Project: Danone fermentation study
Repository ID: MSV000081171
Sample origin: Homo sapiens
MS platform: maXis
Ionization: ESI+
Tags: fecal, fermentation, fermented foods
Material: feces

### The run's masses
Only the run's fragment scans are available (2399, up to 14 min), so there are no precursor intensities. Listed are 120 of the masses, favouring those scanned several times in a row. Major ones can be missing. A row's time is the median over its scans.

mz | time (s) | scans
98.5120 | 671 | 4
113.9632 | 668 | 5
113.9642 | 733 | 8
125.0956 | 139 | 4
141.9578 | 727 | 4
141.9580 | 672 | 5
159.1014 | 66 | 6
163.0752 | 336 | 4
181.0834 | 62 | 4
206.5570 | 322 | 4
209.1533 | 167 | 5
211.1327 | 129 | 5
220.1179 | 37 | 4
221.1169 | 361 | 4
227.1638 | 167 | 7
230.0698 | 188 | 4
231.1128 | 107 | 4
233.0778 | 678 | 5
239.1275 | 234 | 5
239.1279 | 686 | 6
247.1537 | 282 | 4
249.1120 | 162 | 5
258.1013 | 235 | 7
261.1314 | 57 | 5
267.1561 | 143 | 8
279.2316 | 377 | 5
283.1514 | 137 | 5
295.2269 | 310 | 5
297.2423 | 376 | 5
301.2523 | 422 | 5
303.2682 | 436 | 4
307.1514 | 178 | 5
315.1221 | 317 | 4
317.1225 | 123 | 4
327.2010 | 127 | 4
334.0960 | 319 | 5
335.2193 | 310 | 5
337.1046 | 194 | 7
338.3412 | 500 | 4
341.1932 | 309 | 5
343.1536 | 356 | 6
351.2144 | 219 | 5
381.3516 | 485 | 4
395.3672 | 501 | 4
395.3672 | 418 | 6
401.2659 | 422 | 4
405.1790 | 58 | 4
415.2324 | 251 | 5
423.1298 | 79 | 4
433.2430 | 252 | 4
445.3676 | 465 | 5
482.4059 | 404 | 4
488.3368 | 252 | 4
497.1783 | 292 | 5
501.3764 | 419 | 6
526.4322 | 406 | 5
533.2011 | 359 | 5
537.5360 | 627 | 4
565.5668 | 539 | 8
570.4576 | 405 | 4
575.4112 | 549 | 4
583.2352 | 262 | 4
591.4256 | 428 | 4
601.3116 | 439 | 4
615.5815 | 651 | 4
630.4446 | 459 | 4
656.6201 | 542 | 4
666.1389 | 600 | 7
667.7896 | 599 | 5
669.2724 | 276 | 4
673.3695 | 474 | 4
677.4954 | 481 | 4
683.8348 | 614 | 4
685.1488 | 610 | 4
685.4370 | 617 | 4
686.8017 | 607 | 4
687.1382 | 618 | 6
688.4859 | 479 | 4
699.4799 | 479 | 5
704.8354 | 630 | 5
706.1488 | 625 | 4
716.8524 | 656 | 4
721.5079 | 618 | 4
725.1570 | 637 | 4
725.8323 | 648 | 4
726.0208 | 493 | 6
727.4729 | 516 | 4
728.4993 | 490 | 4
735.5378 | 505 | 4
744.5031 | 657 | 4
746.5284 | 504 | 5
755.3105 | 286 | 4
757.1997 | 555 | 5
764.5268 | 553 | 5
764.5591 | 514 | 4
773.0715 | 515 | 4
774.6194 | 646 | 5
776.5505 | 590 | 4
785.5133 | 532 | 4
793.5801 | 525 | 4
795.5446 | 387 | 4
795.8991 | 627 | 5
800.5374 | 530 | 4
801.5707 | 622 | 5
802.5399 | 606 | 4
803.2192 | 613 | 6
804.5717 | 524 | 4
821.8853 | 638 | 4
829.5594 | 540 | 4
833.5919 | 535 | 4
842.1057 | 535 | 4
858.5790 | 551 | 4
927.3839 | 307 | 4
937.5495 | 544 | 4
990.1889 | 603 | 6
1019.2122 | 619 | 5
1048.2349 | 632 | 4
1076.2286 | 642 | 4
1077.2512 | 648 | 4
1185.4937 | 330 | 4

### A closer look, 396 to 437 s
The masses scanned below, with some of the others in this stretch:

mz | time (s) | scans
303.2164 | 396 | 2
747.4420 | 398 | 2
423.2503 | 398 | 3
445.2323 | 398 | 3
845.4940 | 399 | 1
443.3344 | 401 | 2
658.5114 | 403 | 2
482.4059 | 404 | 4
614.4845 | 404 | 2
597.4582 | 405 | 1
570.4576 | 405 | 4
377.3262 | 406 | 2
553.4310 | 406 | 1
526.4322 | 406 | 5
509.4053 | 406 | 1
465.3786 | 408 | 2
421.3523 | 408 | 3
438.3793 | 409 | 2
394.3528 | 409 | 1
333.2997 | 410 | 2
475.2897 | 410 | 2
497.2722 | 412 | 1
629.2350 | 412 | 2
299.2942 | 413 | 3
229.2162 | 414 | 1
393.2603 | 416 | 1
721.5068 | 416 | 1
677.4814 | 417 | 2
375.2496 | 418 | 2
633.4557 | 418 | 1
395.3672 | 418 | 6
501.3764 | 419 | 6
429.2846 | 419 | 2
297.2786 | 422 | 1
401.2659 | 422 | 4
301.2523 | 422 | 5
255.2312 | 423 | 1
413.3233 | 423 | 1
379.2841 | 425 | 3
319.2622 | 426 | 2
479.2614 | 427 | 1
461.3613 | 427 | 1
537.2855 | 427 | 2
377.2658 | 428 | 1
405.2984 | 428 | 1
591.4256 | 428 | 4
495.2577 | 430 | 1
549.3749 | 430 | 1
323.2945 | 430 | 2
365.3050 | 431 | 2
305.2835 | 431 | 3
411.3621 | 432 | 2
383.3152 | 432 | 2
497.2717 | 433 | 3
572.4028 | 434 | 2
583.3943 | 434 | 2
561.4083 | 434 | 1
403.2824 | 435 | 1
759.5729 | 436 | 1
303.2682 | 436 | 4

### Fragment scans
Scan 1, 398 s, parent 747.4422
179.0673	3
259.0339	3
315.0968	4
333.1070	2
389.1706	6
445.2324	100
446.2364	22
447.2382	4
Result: Tentative formulas, best first: C40H63N2O11+, score 0.09.

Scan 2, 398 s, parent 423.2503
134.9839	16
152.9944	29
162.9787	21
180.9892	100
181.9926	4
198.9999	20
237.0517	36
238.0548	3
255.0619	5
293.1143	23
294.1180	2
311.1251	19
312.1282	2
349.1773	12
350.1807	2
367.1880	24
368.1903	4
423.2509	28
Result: Likely dibutyl 2-dibutoxyphosphorylbutanedioate, CCCCOC(=O)CC(C(=O)OCCCC)P(=O)(OCCCC)OCCCC (C20H39O7P, [M+H]+). Confidence 0.76.
Candidates for C20H39O7P [M+H]+, with the chance of each:
  dibutyl 2-dibutoxyphosphorylbutanedioate, CCCCOC(=O)CC(C(=O)OCCCC)P(=O)(OCCCC)OCCCC (0.76)
  other (0.24)
Peak formulas, by exact mass:
  134.9839 C3H4O4P+
  152.9944 C3H6O5P+
  162.9787 C4H4O5P+
  180.9892 C4H6O6P+
  198.9999 C4H8O7P+
  237.0517 C8H14O6P+
  255.0619 C8H16O7P+
  293.1143 C12H22O6P+
  311.1251 C12H24O7P+
  349.1773 C16H30O6P+
  367.1880 C16H32O7P+
  423.2509 C20H40O7P+ precursor

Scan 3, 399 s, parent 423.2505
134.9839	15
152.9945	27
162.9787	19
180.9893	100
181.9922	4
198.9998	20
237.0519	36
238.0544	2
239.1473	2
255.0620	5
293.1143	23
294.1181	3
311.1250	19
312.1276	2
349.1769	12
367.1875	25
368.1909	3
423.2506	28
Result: Likely dibutyl 2-dibutoxyphosphorylbutanedioate, CCCCOC(=O)CC(C(=O)OCCCC)P(=O)(OCCCC)OCCCC (C20H39O7P, [M+H]+). Confidence 0.76.
Candidates for C20H39O7P [M+H]+, with the chance of each:
  dibutyl 2-dibutoxyphosphorylbutanedioate, CCCCOC(=O)CC(C(=O)OCCCC)P(=O)(OCCCC)OCCCC (0.76)
  other (0.24)
Peak formulas, by exact mass:
  134.9839 C3H4O4P+
  152.9945 C3H6O5P+
  162.9787 C4H4O5P+
  180.9893 C4H6O6P+
  198.9998 C4H8O7P+
  237.0519 C8H14O6P+
  255.0620 C8H16O7P+
  293.1143 C12H22O6P+
  311.1250 C12H24O7P+
  349.1769 C16H30O6P+
  367.1875 C16H32O7P+
  423.2506 C20H40O7P+ precursor

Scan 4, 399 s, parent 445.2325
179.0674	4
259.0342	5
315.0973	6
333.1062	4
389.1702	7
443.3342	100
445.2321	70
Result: Comes out with scan 2, and the two masses fit one molecule, C20H39O7P, as [M+H]+ there and [M+Na]+ here. The ion is then C20H39NaO7P+.

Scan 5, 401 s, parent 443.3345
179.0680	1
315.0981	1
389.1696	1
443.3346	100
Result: Ion formula C23H48NaO6+; adduct and structure open. This ion alone may not settle the call.

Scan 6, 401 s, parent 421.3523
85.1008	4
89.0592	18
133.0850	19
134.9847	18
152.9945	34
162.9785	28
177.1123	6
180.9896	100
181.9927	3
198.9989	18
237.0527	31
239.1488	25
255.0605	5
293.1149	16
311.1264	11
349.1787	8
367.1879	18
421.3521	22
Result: Tentative composition C23H49O6+. A better scan would help confirm this. Some main peaks are unassigned, so the spectrum may be mixed.

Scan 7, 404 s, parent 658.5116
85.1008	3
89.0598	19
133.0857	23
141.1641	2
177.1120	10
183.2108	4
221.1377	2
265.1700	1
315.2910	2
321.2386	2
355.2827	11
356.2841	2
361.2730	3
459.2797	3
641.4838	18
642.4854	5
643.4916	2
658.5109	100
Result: Tentatively C13-Alcohol-10-ethoxylate, CCCCCCCCCCCCCOCCOCCOCCOCCOCCOCCOCCOCCOCCOCCO or a related isomer (C33H68O11, [M+NH4]+). Confidence 0.52. Class: Organooxygen compounds.
Candidates for C33H68O11 [M+NH4]+, with the chance of each:
  C13-Alcohol-10-ethoxylate, CCCCCCCCCCCCCOCCOCCOCCOCCOCCOCCOCCOCCOCCOCCO (0.40)
  CC(C)CCCCCCCCCCOCCOCCOCCOCCOCCOCCOCCOCCOCCOCCO (0.07)
  other (0.53)
Peak formulas, by exact mass:
  85.1008 C6H13+
  89.0598 C4H9O2+
  133.0857 C6H13O3+
  141.1641 C10H21+
  177.1120 C8H17O4+
  183.2108 C13H27+
  221.1377 C10H21O5+
  355.2827 C21H39O4+
  361.2730 C23H37O3+
  459.2797 C20H43O11+
  641.4838 C33H69O11+
  658.5109 C33H72NO11+ precursor

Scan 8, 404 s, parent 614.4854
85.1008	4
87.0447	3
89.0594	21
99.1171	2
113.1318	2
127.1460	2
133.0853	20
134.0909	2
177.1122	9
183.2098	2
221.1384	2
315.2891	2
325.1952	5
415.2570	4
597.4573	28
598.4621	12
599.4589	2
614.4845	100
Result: Tentatively CCCCCCCCCCCCCOCCOCCOCCOCCOCCOCCOCCOCCOCCO or a related isomer (C31H64O10, [M+NH4]+). Confidence 0.51.
Candidates for C31H64O10 [M+NH4]+, with the chance of each:
  CCCCCCCCCCCCCOCCOCCOCCOCCOCCOCCOCCOCCOCCO (0.37)
  CC(C)CCCCCCCCCCOCCOCCOCCOCCOCCOCCOCCOCCOCCO (0.06)
  CCCCCCCCCCC(C)COCCOCCOCCOCCOCCOCCOCCOCCOCCO (0.04)
  other (0.53)
Peak formulas, by exact mass:
  85.1008 C6H13+
  87.0447 C4H7O2+
  89.0594 C4H9O2+
  99.1171 C7H15+
  113.1318 C8H17+
  133.0853 C6H13O3+
  177.1122 C8H17O4+
  183.2098 C13H27+
  221.1384 C10H21O5+
  315.2891 C19H39O3+
  597.4573 C31H65O10+

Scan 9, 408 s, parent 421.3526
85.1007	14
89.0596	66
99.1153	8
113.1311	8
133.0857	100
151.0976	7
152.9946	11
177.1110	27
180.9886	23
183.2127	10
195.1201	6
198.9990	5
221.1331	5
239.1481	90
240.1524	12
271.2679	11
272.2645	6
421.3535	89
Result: Tentative formulas, best first: C23H49O6+, score 0.68. Top candidate: [M+H]+ of C23H48O6. Under C23H49O6+: assigned ions: 239.1481 C10H23O6+, 85.1007 C6H13+.

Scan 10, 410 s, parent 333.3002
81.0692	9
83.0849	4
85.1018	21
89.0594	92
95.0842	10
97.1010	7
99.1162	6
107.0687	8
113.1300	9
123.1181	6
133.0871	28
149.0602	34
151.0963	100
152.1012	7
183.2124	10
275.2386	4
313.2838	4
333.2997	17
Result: Tentatively 2-[2-(2-tridecoxyethoxy)ethoxy]ethanol, CCCCCCCCCCCCCOCCOCCOCCO or a related isomer (C19H40O4, [M+H]+). Confidence 0.51. Class: Organooxygen compounds.
Candidates for C19H40O4 [M+H]+, with the chance of each:
  2-[2-(2-tridecoxyethoxy)ethoxy]ethanol, CCCCCCCCCCCCCOCCOCCOCCO (0.41)
  other (0.59)
Peak formulas, by exact mass:
  81.0692 C6H9+
  83.0849 C6H11+
  85.1018 C6H13+
  97.1010 C7H13+
  99.1162 C7H15+
  151.0963 C6H15O4+
  333.2997 C19H41O4+ precursor

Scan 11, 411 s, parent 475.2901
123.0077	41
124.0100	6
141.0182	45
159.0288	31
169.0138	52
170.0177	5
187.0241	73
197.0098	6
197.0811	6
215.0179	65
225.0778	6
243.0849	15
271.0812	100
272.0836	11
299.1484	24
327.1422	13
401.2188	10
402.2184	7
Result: C24H43O9+; most likely C24H42O9 as [M+H]+. No structure assigned. Confidence 0.96. Class: Carboxylic acids and derivatives.
Candidates for C24H42O9 [M+H]+, with the chance of each:
  CCCCOC(=O)CC(C(=O)OCCCC)C(C(=O)OCCCC)C(O)C(=O)OCCCC (in silico) (0.15)
  other (0.85)
Peak formulas, by exact mass:
  141.0182 C6H5O4+
  159.0288 C6H7O5+
  169.0138 C7H5O5+
  187.0241 C7H7O6+
  197.0811 C10H13O4+
  215.0179 C8H7O7+
  243.0849 C11H15O6+
  299.1484 C15H23O6+
  401.2188 C20H33O8+

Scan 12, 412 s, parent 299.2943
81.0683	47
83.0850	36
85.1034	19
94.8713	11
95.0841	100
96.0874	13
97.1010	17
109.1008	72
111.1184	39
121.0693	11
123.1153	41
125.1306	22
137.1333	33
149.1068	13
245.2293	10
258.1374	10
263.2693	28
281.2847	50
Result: Ion formula C19H39O2+; adduct and structure open. A better scan would help confirm this.

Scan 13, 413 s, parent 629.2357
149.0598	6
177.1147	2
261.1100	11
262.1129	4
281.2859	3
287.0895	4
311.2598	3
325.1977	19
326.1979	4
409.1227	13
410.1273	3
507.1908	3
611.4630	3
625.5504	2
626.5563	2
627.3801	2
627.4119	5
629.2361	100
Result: Not annotated.

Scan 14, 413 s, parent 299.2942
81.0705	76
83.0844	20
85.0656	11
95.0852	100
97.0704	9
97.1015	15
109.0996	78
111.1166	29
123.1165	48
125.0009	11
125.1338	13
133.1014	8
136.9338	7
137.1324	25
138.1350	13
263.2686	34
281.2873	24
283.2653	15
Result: Ion formula C19H39O2+; adduct and structure open. A better scan would help confirm this. Confidence 0.92.
Peak formulas, by exact mass:
  81.0705 C6H9+
  85.0656 C5H9O+
  95.0852 C7H11+
  97.1015 C7H13+
  111.1166 C8H15+
  123.1165 C9H15+
  137.1324 C10H17+

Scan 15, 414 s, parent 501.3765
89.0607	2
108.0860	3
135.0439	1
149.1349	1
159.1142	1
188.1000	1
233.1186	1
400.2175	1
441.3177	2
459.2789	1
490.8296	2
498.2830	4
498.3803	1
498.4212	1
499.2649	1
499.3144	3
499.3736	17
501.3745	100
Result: Unassigned.

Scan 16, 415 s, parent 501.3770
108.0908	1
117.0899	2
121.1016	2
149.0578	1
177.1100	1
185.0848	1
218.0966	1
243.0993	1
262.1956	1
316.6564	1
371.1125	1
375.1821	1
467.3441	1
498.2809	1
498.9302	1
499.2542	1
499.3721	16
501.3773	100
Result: Small ions: 121.1016 C9H13+.

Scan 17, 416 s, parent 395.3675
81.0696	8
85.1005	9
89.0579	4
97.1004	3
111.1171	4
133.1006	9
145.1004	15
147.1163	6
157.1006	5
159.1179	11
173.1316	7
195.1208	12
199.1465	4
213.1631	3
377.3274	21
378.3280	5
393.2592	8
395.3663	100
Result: Tentative composition C29H47+. A better scan would help confirm this. Confidence 0.81.
Candidates, with the chance of each:
  Ikshusterol, CCC(CCC(C)C1CCC2C3C(O)C=C4CC(O)CCC4(C)C3CCC12C)C(C)C as [M+H-2H2O]+ (0.11)
  CCC(CCC(C)C1CCC2C3C=CC4=CC=CCC4(C)C3CCC12C)C(C)C as [M+H]+ (0.08)
  CC=C(CCC(C)C1CCC2C3CC=C4C=CCCC4(C)C3CCC12C)C(C)C as [M+H]+ (0.05)
  other (0.76)
Peak formulas, by exact mass:
  81.0696 C6H9+
  85.1005 C6H13+
  97.1004 C7H13+
  111.1171 C8H15+
  133.1006 C10H13+
  145.1004 C11H13+
  147.1163 C11H15+
  157.1006 C12H13+
  173.1316 C13H17+
  213.1631 C16H21+
  395.3663 C29H47+ precursor

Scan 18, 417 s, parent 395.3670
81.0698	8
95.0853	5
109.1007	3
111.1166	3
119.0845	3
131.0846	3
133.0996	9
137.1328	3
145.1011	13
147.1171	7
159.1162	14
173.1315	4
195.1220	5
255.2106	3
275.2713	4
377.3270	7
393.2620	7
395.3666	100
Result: Tentative composition C29H47+. Confidence 0.88.
Candidates, with the chance of each:
  Ikshusterol, CCC(CCC(C)C1CCC2C3C(O)C=C4CC(O)CCC4(C)C3CCC12C)C(C)C as [M+H-2H2O]+ (0.19)
  Stigmast-4-ene-3,6-diol, CCC(CCC(C)C1CCC2C3CC(O)C4=CC(O)CCC4(C)C3CCC12C)C(C)C as [M+H-2H2O]+ (0.04)
  CCC(CCC(C)C1CCC2C3C=CC4=CC=CCC4(C)C3CCC12C)C(C)C as [M+H]+ (0.04)
  other (0.73)
Peak formulas, by exact mass:
  81.0698 C6H9+
  95.0853 C7H11+
  109.1007 C8H13+
  111.1166 C8H15+
  119.0845 C9H11+
  131.0846 C10H11+
  137.1328 C10H17+
  145.1011 C11H13+
  147.1171 C11H15+
  159.1162 C12H15+
  173.1315 C13H17+
  255.2106 C19H27+
  395.3666 C29H47+ precursor

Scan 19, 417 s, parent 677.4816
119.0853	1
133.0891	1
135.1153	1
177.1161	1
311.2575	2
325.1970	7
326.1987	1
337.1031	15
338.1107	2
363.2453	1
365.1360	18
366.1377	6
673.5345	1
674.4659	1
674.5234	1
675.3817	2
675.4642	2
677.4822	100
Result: Tentative composition C34H70NaO11+. This ion alone may not settle the call.

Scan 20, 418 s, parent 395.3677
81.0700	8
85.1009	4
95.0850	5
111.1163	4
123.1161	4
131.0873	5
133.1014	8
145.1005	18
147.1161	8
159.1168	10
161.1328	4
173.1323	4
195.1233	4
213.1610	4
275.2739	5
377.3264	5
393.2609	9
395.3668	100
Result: Tentative composition C29H47+. Confidence 0.88.
Candidates, with the chance of each:
  Ikshusterol, CCC(CCC(C)C1CCC2C3C(O)C=C4CC(O)CCC4(C)C3CCC12C)C(C)C as [M+H-2H2O]+ (0.19)
  Stigmast-4-ene-3,6-diol, CCC(CCC(C)C1CCC2C3CC(O)C4=CC(O)CCC4(C)C3CCC12C)C(C)C as [M+H-2H2O]+ (0.04)
  CCC(CCC(C)C1CCC2C3C=CC4=CC=CCC4(C)C3CCC12C)C(C)C as [M+H]+ (0.04)
  other (0.73)
Peak formulas, by exact mass:
  81.0700 C6H9+
  85.1009 C6H13+
  95.0850 C7H11+
  111.1163 C8H15+
  123.1161 C9H15+
  133.1014 C10H13+
  145.1005 C11H13+
  147.1161 C11H15+
  159.1168 C12H15+
  161.1328 C12H17+
  173.1323 C13H17+
  275.2739 C20H35+
  395.3668 C29H47+ precursor

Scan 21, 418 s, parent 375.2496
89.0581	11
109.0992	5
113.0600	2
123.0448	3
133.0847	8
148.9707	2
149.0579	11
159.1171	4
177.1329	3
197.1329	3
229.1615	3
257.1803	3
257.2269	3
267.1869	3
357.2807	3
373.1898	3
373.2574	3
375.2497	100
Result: Tentative composition C21H36NaO4+. This ion alone may not settle the call.

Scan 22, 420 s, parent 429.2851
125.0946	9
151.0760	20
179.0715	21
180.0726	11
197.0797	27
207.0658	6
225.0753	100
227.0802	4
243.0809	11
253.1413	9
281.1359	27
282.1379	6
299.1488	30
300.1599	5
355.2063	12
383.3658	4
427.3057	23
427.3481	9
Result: C23H41O7+; most likely C23H40O7 as [M+H]+. No structure assigned. A better scan would help confirm this. Confidence 0.88.
Peak formulas, by exact mass:
  151.0760 C9H11O2+
  197.0797 C10H13O4+
  207.0658 C11H11O4+
  225.0753 C11H13O5+
  299.1488 C15H23O6+

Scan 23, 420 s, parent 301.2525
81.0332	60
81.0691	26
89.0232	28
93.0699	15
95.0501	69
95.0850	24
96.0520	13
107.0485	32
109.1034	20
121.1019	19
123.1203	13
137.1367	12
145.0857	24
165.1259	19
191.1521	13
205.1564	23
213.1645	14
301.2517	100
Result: Tentative composition C21H33O+. A better scan would help confirm this.

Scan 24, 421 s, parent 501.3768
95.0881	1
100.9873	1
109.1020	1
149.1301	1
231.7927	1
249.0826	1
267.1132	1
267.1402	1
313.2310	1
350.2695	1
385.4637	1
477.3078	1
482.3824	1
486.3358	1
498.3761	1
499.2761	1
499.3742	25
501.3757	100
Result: Tentative composition C26H54NaO7+. This ion alone may not settle the call.

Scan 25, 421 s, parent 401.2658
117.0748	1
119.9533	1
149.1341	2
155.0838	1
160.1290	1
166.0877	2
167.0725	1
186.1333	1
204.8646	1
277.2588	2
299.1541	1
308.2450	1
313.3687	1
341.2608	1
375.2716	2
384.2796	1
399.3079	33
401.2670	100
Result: Tentative composition C23H38NaO4+. This ion alone may not settle the call.

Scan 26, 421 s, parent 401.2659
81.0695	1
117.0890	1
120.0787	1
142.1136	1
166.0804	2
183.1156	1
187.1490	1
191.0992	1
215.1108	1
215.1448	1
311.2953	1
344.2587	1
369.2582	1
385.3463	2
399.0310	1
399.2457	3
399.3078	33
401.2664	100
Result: Tentative composition C23H38NaO4+. This ion alone may not settle the call.

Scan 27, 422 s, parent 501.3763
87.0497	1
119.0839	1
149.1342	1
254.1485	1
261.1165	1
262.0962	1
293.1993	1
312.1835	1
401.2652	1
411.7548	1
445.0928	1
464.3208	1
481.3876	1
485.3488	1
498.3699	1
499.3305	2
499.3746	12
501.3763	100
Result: Tentative composition C26H54NaO7+. This ion alone may not settle the call.

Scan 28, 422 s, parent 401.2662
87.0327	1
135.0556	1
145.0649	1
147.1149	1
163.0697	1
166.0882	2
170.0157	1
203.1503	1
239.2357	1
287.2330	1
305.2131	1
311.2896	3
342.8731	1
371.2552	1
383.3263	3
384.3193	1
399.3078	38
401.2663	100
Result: Tentative composition C23H38NaO4+. This ion alone may not settle the call.

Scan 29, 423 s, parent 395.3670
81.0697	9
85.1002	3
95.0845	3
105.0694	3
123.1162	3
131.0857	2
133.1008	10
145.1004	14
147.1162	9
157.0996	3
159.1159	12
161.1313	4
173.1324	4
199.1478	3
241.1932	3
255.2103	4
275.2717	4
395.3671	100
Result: Tentative composition C29H47+. Confidence 0.88. Class: Steroids and steroid derivatives.
Candidates, with the chance of each:
  Ikshusterol, CCC(CCC(C)C1CCC2C3C(O)C=C4CC(O)CCC4(C)C3CCC12C)C(C)C as [M+H-2H2O]+ (0.19)
  Stigmast-4-ene-3,6-diol, CCC(CCC(C)C1CCC2C3CC(O)C4=CC(O)CCC4(C)C3CCC12C)C(C)C as [M+H-2H2O]+ (0.04)
  CCC(CCC(C)C1CCC2C3C=CC4=CC=CCC4(C)C3CCC12C)C(C)C as [M+H]+ (0.04)
  other (0.73)
Peak formulas, by exact mass:
  81.0697 C6H9+
  85.1002 C6H13+
  95.0845 C7H11+
  105.0694 C8H9+
  123.1162 C9H15+
  131.0857 C10H11+
  133.1008 C10H13+
  145.1004 C11H13+
  147.1162 C11H15+
  159.1159 C12H15+
  161.1313 C12H17+
  173.1324 C13H17+
  199.1478 C15H19+
  255.2103 C19H27+
  275.2717 C20H35+
  395.3671 C29H47+ precursor

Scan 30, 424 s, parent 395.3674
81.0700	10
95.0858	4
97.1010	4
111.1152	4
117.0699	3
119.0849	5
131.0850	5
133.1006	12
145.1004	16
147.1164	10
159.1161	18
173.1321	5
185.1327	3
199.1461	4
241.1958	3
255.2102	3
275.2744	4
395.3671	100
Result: Tentative composition C29H47+. Confidence 0.88.
Candidates, with the chance of each:
  Ikshusterol, CCC(CCC(C)C1CCC2C3C(O)C=C4CC(O)CCC4(C)C3CCC12C)C(C)C as [M+H-2H2O]+ (0.19)
  Stigmast-4-ene-3,6-diol, CCC(CCC(C)C1CCC2C3CC(O)C4=CC(O)CCC4(C)C3CCC12C)C(C)C as [M+H-2H2O]+ (0.04)
  CCC(CCC(C)C1CCC2C3C=CC4=CC=CCC4(C)C3CCC12C)C(C)C as [M+H]+ (0.04)
  other (0.73)
Peak formulas, by exact mass:
  81.0700 C6H9+
  95.0858 C7H11+
  97.1010 C7H13+
  117.0699 C9H9+
  119.0849 C9H11+
  131.0850 C10H11+
  133.1006 C10H13+
  145.1004 C11H13+
  147.1164 C11H15+
  159.1161 C12H15+
  173.1321 C13H17+
  185.1327 C14H17+
  241.1958 C18H25+
  255.2102 C19H27+
  275.2744 C20H35+
  395.3671 C29H47+ precursor

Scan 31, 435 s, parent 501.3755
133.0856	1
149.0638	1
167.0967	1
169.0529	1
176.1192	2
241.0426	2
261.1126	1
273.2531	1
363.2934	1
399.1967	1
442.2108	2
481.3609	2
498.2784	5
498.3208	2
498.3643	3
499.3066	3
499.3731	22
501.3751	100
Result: Tentative composition C26H54NaO7+. This ion alone may not settle the call.

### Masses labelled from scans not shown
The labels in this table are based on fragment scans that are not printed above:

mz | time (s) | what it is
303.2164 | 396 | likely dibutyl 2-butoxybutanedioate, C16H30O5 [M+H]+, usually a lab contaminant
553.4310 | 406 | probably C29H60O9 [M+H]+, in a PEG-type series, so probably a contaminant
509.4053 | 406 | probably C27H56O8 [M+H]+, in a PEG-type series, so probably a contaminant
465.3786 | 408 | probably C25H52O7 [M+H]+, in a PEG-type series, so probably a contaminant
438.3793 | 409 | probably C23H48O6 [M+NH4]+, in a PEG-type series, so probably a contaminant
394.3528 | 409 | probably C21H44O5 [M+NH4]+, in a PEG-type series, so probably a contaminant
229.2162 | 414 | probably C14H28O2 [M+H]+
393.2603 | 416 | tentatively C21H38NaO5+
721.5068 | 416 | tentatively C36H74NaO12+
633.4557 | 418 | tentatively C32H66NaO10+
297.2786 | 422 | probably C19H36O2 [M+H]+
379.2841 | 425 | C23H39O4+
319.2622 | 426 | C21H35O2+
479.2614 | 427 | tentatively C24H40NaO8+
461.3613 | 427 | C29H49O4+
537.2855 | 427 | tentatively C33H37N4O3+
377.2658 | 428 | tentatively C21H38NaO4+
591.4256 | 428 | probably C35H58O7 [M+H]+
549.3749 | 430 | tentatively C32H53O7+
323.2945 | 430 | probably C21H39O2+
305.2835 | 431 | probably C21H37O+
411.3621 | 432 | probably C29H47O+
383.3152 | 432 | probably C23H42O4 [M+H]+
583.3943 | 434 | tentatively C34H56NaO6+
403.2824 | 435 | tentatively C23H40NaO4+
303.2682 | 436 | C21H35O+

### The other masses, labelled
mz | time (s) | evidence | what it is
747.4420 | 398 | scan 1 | unassigned
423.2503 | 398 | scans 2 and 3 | likely dibutyl 2-dibutoxyphosphorylbutanedioate, C20H39O7P [M+H]+, usually a lab contaminant
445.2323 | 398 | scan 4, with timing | probably [M+Na]+ of the molecule that gives 423.2503 (likely dibutyl 2-dibutoxyphosphorylbutanedioate), usually a lab contaminant
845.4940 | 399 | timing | probably [2M+H]+ of the molecule that gives 423.2503 (likely dibutyl 2-dibutoxyphosphorylbutanedioate), usually a lab contaminant
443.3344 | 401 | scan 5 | probably C23H48NaO6+
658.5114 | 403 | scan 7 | tentatively C13-Alcohol-10-ethoxylate or an isomer, C33H68O11 [M+NH4]+, usually a lab contaminant
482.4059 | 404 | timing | probably [M+NH4]+ of the molecule that gives 465.3786 (C25H52O7), in a PEG-type series, so probably a contaminant
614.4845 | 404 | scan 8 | tentatively CCCCCCCCCCCCCOCCOCCOCCOCCOCCOCCOCCOCCOCCO or an isomer, C31H64O10 [M+NH4]+, usually a lab contaminant
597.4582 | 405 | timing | probably [M+H]+ of the molecule that gives 614.4845 (tentatively CCCCCCCCCCCCCOCCOCCOCCOCCOCCOCCOCCOCCOCCO or an isomer), usually a lab contaminant
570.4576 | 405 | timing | probably [M+NH4]+ of the molecule that gives 553.4310 (C29H60O9), in a PEG-type series, so probably a contaminant
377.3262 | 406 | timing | probably [M+H]+ of the molecule that gives 394.3528 (C21H44O5), in a PEG-type series, so probably a contaminant
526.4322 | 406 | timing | probably [M+NH4]+ of the molecule that gives 509.4053 (C27H56O8), in a PEG-type series, so probably a contaminant
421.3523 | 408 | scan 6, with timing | probably [M+H]+ of the molecule that gives 438.3793 (C23H48O6), in a PEG-type series, so probably a contaminant
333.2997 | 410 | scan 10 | tentatively 2-[2-(2-tridecoxyethoxy)ethoxy]ethanol or an isomer, C19H40O4 [M+H]+, usually a lab contaminant
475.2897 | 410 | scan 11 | probably C24H42O9 [M+H]+
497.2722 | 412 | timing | probably [M+Na]+ of the molecule that gives 475.2897 (C24H42O9)
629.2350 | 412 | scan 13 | unassigned
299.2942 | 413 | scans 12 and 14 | probably C19H39O2+
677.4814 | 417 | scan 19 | tentatively C34H70NaO11+
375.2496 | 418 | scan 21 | tentatively C21H36NaO4+
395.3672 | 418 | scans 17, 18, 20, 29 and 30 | tentatively C29H47+
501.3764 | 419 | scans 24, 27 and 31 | tentatively C26H54NaO7+
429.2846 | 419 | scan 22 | probably C23H40O7 [M+H]+
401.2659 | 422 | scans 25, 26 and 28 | tentatively C23H38NaO4+
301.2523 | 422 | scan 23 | tentatively C21H33O+
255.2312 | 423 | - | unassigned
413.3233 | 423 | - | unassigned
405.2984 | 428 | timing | probably [M+Na]+ of the molecule that gives 383.3152 (C23H42O4)
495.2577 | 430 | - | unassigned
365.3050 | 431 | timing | probably [M+H-H2O]+ of the molecule that gives 383.3152 (C23H42O4)
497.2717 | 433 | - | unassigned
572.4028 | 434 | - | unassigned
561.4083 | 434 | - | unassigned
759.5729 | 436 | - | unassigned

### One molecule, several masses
- At 398 s, 3 masses probably come from one molecule, likely dibutyl 2-dibutoxyphosphorylbutanedioate (C20H39O7P), usually a lab contaminant: 423.2503 [M+H]+, 445.2323 [M+Na]+ and 845.4940 [2M+H]+.
- At 404 s, 2 masses probably come from one molecule, tentatively CCCCCCCCCCCCCOCCOCCOCCOCCOCCOCCOCCOCCOCCO or an isomer (C31H64O10), usually a lab contaminant: 614.4845 [M+NH4]+ and 597.4582 [M+H]+.
- At 406 s, 2 masses probably come from one molecule, C29H60O9, in a PEG-type series, so probably a contaminant: 553.4310 [M+H]+ and 570.4576 [M+NH4]+.
- At 406 s, 2 masses probably come from one molecule, C27H56O8, in a PEG-type series, so probably a contaminant: 509.4053 [M+H]+ and 526.4322 [M+NH4]+.
- At 408 s, 2 masses probably come from one molecule, C25H52O7, in a PEG-type series, so probably a contaminant: 465.3786 [M+H]+ and 482.4059 [M+NH4]+.
- At 409 s, 2 masses probably come from one molecule, C23H48O6, in a PEG-type series, so probably a contaminant: 438.3793 [M+NH4]+ and 421.3523 [M+H]+.
- At 409 s, 2 masses probably come from one molecule, C21H44O5, in a PEG-type series, so probably a contaminant: 394.3528 [M+NH4]+ and 377.3262 [M+H]+.
- At 410 s, 2 masses probably come from one molecule, C24H42O9: 475.2897 [M+H]+ and 497.2722 [M+Na]+.
- At 432 s, 3 masses probably come from one molecule, C23H42O4: 383.3152 [M+H]+, 405.2984 [M+Na]+ and 365.3050 [M+H-H2O]+.